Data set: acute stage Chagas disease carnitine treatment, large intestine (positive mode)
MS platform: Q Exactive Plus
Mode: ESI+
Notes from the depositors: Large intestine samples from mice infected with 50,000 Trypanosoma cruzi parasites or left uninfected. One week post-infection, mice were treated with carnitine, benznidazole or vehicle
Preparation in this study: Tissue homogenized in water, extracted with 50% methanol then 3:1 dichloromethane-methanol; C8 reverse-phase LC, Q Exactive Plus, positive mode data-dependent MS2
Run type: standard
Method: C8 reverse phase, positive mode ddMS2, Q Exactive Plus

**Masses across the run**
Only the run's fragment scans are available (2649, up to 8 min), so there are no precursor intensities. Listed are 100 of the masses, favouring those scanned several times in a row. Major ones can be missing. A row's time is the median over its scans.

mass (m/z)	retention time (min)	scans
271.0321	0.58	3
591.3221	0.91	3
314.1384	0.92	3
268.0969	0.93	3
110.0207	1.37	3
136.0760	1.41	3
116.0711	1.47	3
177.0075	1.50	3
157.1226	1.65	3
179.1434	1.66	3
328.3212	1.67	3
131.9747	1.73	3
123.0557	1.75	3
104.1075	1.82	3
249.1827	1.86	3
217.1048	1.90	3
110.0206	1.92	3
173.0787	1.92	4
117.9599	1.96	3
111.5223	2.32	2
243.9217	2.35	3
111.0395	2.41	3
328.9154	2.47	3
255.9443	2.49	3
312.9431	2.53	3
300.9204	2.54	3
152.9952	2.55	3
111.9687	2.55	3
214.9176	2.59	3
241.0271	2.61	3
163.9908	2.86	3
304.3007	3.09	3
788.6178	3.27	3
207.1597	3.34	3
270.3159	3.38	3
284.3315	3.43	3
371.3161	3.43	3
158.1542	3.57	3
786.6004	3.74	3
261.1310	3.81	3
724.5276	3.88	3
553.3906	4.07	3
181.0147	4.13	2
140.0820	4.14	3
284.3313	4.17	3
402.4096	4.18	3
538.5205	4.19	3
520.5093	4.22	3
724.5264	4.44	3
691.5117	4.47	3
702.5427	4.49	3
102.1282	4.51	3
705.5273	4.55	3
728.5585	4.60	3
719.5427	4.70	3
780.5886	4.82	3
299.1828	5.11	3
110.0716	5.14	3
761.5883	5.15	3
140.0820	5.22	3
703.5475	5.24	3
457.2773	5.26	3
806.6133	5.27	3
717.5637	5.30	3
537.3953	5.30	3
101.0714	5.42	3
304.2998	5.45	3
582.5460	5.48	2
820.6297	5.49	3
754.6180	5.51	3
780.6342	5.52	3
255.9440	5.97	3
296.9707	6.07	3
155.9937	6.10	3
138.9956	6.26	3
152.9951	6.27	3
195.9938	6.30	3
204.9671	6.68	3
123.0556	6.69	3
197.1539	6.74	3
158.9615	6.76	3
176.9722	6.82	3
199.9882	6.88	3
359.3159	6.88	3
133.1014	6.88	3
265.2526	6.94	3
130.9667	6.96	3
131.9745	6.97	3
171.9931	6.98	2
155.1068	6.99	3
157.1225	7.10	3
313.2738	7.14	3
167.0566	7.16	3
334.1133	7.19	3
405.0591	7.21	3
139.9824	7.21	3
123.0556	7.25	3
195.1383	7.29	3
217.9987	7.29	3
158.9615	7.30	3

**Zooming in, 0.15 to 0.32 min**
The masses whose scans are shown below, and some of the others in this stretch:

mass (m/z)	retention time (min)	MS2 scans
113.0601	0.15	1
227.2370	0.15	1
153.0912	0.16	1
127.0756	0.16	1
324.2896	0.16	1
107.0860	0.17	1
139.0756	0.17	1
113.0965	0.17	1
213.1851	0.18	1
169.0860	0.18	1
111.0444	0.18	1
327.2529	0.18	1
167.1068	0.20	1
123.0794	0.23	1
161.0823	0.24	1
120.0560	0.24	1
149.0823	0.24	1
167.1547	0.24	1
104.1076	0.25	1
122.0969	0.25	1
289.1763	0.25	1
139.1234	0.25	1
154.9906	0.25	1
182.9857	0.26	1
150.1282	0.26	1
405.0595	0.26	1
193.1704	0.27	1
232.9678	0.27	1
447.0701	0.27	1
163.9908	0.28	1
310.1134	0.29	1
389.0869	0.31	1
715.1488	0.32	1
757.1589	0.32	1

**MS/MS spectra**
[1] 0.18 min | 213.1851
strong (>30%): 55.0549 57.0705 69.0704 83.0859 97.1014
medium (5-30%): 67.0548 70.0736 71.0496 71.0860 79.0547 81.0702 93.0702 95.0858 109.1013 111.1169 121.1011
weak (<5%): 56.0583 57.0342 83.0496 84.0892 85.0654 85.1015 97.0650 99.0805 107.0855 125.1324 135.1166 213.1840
Ion formula C13H25O2+; adduct and structure open. Confidence 1.00.
Possible structures (probability): 4% 13-Hydroxytridecanoic acid, O=C(O)CCCCCCCCCCCCO as [M+H-H2O]+ | 4% delta-Tridecalactone, CCCCCCCCC1CCCC(=O)O1 as [M+H]+ | 3% 8-hydroxytridecanoic acid, CCCCCC(O)CCCCCCC(=O)O as [M+H-H2O]+ | 89% something else

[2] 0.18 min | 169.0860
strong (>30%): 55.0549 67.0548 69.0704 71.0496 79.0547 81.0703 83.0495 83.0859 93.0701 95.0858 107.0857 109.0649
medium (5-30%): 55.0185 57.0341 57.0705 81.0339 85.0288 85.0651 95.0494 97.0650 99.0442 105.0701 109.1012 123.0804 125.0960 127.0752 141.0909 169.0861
Ion formula C9H13O3+; adduct and structure open. Confidence 1.00.
Possible structures for C9H12O3 [M+H]+ (probability): 6% Epoxyoxophorone, CC1(C)CC(=O)C2OC2(C)C1=O | 6% 4,5,8,9-tetrahydro-3H-oxecine-2,10-dione, O=C1CCC=CCCCC(=O)O1 | 4% 3-[(E)-pent-3-en-2-yl]oxolane-2,5-dione, CC=CC(C)C1CC(=O)OC1=O | 84% something else

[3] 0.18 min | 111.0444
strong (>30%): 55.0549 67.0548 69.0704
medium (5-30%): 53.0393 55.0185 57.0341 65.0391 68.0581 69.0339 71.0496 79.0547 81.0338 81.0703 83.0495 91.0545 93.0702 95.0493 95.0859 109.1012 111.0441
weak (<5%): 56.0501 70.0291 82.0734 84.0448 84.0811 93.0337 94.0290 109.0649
C6H7O2+; most likely C6H6O2 as [M+H]+. No structure assigned. Confidence 0.85.
Possible structures for C6H6O2 [M+H]+ (probability): 16% Hydroquinone, Oc1ccc(O)cc1 | 5% Catechol, Oc1ccccc1O | 4% Resorcinol, Oc1cccc(O)c1 | 75% something else

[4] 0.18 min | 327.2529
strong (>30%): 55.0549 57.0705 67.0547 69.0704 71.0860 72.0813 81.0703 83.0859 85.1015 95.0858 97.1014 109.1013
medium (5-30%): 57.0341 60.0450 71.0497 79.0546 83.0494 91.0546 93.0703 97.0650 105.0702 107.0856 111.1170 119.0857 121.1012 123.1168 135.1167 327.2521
Ion formula C19H35O4+; adduct and structure open. Confidence 1.00.

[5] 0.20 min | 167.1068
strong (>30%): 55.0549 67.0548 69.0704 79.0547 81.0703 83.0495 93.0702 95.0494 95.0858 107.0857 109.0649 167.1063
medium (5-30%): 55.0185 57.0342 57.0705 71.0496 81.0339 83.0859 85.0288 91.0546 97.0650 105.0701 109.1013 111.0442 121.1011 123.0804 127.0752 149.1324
Ion formula C10H15O2+; adduct and structure open. Confidence 1.00.

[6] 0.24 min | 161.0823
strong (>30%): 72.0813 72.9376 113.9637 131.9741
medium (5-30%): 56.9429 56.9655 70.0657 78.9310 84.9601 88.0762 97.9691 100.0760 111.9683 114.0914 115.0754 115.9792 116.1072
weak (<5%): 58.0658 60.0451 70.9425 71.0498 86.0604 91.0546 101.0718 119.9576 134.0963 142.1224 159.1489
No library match. No confident formula. By mass alone: 115.0754 C6H11O2+, 100.0760 C5H10NO+, 70.0657 C4H8N+.

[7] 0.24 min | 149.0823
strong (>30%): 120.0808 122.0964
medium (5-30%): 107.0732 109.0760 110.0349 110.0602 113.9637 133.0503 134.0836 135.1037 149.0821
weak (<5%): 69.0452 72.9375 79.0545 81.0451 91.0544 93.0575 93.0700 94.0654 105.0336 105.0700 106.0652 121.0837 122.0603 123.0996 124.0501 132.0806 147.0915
Tentative composition C7H9N4+. Some main peaks are unassigned, so the spectrum may be mixed.

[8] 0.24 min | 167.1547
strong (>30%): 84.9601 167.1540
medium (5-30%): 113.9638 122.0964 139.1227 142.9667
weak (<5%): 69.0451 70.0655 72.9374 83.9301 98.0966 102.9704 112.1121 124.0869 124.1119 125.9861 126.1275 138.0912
Tentative composition C10H19N2+. This ion alone may not settle the call.

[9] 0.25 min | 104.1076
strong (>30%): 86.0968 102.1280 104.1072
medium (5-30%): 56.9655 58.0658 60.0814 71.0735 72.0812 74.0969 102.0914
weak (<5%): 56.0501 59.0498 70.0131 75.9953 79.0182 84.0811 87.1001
Ion formula C5H14NO+; adduct and structure open. Confidence 0.92.

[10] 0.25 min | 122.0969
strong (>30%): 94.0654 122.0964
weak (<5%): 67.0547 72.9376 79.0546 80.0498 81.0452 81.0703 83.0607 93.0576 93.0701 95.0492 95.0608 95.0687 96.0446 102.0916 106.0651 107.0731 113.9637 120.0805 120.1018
C8H12N+; most likely C8H11N as [M+H]+. No structure assigned. Confidence 0.90.
Possible structures for C8H11N [M+H]+ (probability): 11% 5-Ethyl-2-methylpyridine, CCc1ccc(C)nc1 | 11% 2-Ethylaniline, CCc1ccccc1N | 8% N-ethylaniline, CCNc1ccccc1 | 70% something else

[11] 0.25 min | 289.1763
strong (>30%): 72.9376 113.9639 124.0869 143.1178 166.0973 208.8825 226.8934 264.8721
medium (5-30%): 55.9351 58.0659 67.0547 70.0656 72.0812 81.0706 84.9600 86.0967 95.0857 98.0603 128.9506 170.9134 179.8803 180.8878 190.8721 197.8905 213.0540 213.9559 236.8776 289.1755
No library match. No confident formula. Precursor loses C6H10O4 to 143.1178, C8H13NO5 to 86.0967. By mass alone: 166.0973 C8H12N3O+, 124.0869 C6H10N3+, 81.0706 C6H9+, 67.0547 C5H7+, 58.0659 C3H8N+.

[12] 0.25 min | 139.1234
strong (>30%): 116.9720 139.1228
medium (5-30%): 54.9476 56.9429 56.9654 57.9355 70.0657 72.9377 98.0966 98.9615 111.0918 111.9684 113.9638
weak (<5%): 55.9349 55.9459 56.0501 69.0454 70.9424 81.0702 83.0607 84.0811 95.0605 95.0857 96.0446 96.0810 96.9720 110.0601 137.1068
Comes out with scan 10, and the two masses fit one molecule, C8H11N, as [M+H]+ there and [M+NH4]+ here. So this ion is probably C8H15N2+.

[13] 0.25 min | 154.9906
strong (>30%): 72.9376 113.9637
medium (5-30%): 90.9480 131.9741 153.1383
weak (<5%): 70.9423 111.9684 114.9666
Likely inorganic or metal-containing ion. Confidence 0.80.

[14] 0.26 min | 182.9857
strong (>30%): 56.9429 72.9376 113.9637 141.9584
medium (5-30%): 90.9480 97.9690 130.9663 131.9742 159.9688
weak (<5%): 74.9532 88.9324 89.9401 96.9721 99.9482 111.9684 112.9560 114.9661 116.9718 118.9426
Likely inorganic or metal-containing ion. Confidence 0.80.

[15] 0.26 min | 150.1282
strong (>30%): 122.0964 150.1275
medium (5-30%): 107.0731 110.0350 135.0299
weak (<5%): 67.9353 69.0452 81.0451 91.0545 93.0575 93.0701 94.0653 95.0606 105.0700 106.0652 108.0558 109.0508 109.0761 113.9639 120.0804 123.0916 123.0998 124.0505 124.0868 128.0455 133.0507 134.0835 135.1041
Tentative composition C10H16N+. Confidence 0.86.

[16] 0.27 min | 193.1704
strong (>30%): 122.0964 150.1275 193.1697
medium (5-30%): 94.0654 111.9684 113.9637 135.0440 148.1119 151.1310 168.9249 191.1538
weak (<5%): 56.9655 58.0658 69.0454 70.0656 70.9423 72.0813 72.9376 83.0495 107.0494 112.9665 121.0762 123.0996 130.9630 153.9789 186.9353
C12H21N2+; most likely C12H20N2 as [M+H]+. No structure assigned. Confidence 0.84.
Possible structures for C12H20N2 [M+H]+ (probability): 10% Tremorine, C(#CCN1CCCC1)CN1CCCC1 | 90% something else

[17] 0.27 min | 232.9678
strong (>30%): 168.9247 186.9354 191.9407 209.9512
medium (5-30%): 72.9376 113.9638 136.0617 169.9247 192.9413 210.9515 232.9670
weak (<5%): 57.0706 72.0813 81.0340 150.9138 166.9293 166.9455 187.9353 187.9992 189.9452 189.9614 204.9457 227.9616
Likely inorganic or metal-containing ion. Confidence 0.80.

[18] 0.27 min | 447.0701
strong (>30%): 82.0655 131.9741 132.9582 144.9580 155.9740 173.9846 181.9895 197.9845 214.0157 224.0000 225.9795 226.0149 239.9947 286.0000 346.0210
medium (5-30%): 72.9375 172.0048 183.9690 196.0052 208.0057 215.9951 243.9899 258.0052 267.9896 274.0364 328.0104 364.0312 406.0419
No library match. No confident formula. Precursor loses C8H13NO5 to 243.9899. By mass alone: 82.0655 C5H8N+.

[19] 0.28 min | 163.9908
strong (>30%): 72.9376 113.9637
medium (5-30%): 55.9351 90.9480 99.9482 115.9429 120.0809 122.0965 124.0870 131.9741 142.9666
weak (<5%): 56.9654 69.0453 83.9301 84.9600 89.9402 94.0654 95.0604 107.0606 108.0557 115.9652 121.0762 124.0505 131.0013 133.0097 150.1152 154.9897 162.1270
Likely inorganic or metal-containing ion. Confidence 0.80.

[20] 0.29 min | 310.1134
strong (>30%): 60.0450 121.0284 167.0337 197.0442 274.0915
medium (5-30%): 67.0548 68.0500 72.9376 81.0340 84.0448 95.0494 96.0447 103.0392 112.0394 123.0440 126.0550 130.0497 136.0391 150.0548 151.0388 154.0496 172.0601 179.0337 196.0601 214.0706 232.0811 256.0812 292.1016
N-acetylneuraminate, C11H19NO9, [M+H]+, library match (level 2). SMILES CC(=O)NC1C(O)CC(O)(C(=O)O)OC1C(O)C(O)CO Could also be Aceneuramic acid (CC(=O)NC(C(O)CC(=O)C(=O)O)C(O)C(O)C(O)CO). (Organic oxygen compounds > Organooxygen compounds)

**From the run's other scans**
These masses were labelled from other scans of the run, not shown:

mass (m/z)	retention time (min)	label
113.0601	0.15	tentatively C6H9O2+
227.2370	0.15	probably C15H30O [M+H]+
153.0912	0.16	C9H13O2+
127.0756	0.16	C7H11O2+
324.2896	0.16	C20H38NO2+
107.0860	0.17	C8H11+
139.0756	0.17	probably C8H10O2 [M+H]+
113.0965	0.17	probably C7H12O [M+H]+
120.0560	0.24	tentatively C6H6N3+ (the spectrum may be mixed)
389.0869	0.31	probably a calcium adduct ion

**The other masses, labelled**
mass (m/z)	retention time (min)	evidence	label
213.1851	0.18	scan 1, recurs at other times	C13H25O2+ (perhaps background, or a peak's tail)
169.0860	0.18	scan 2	C9H13O3+
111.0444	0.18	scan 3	probably C6H6O2 [M+H]+
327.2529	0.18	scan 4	C19H35O4+
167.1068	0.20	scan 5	C10H15O2+
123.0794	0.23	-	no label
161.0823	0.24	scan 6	no label
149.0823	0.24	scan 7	tentatively C7H9N4+ (the spectrum may be mixed)
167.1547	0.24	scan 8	tentatively C10H19N2+
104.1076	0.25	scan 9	C5H14NO+
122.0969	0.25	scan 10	probably C8H11N [M+H]+
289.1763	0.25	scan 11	no label
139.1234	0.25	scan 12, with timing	probably [M+NH4]+ of the molecule that gives 122.0969 (C8H11N)
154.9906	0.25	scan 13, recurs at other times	probably an inorganic or metal-containing ion (perhaps background, or a peak's tail)
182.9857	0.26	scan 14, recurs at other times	probably an inorganic or metal-containing ion (perhaps background, or a peak's tail)
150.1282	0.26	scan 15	tentatively C10H16N+
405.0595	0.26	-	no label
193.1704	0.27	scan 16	probably C12H20N2 [M+H]+
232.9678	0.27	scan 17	probably an inorganic or metal-containing ion
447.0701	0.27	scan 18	no label
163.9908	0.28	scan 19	probably an inorganic or metal-containing ion
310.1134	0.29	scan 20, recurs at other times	putatively N-acetylneuraminate or an isomer, C11H19NO9 [M+H]+ (perhaps background, or a peak's tail)
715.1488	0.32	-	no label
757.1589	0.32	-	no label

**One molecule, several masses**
- At 0.25 min, 2 masses probably come from one molecule, C8H11N: 122.0969 [M+H]+ and 139.1234 [M+NH4]+.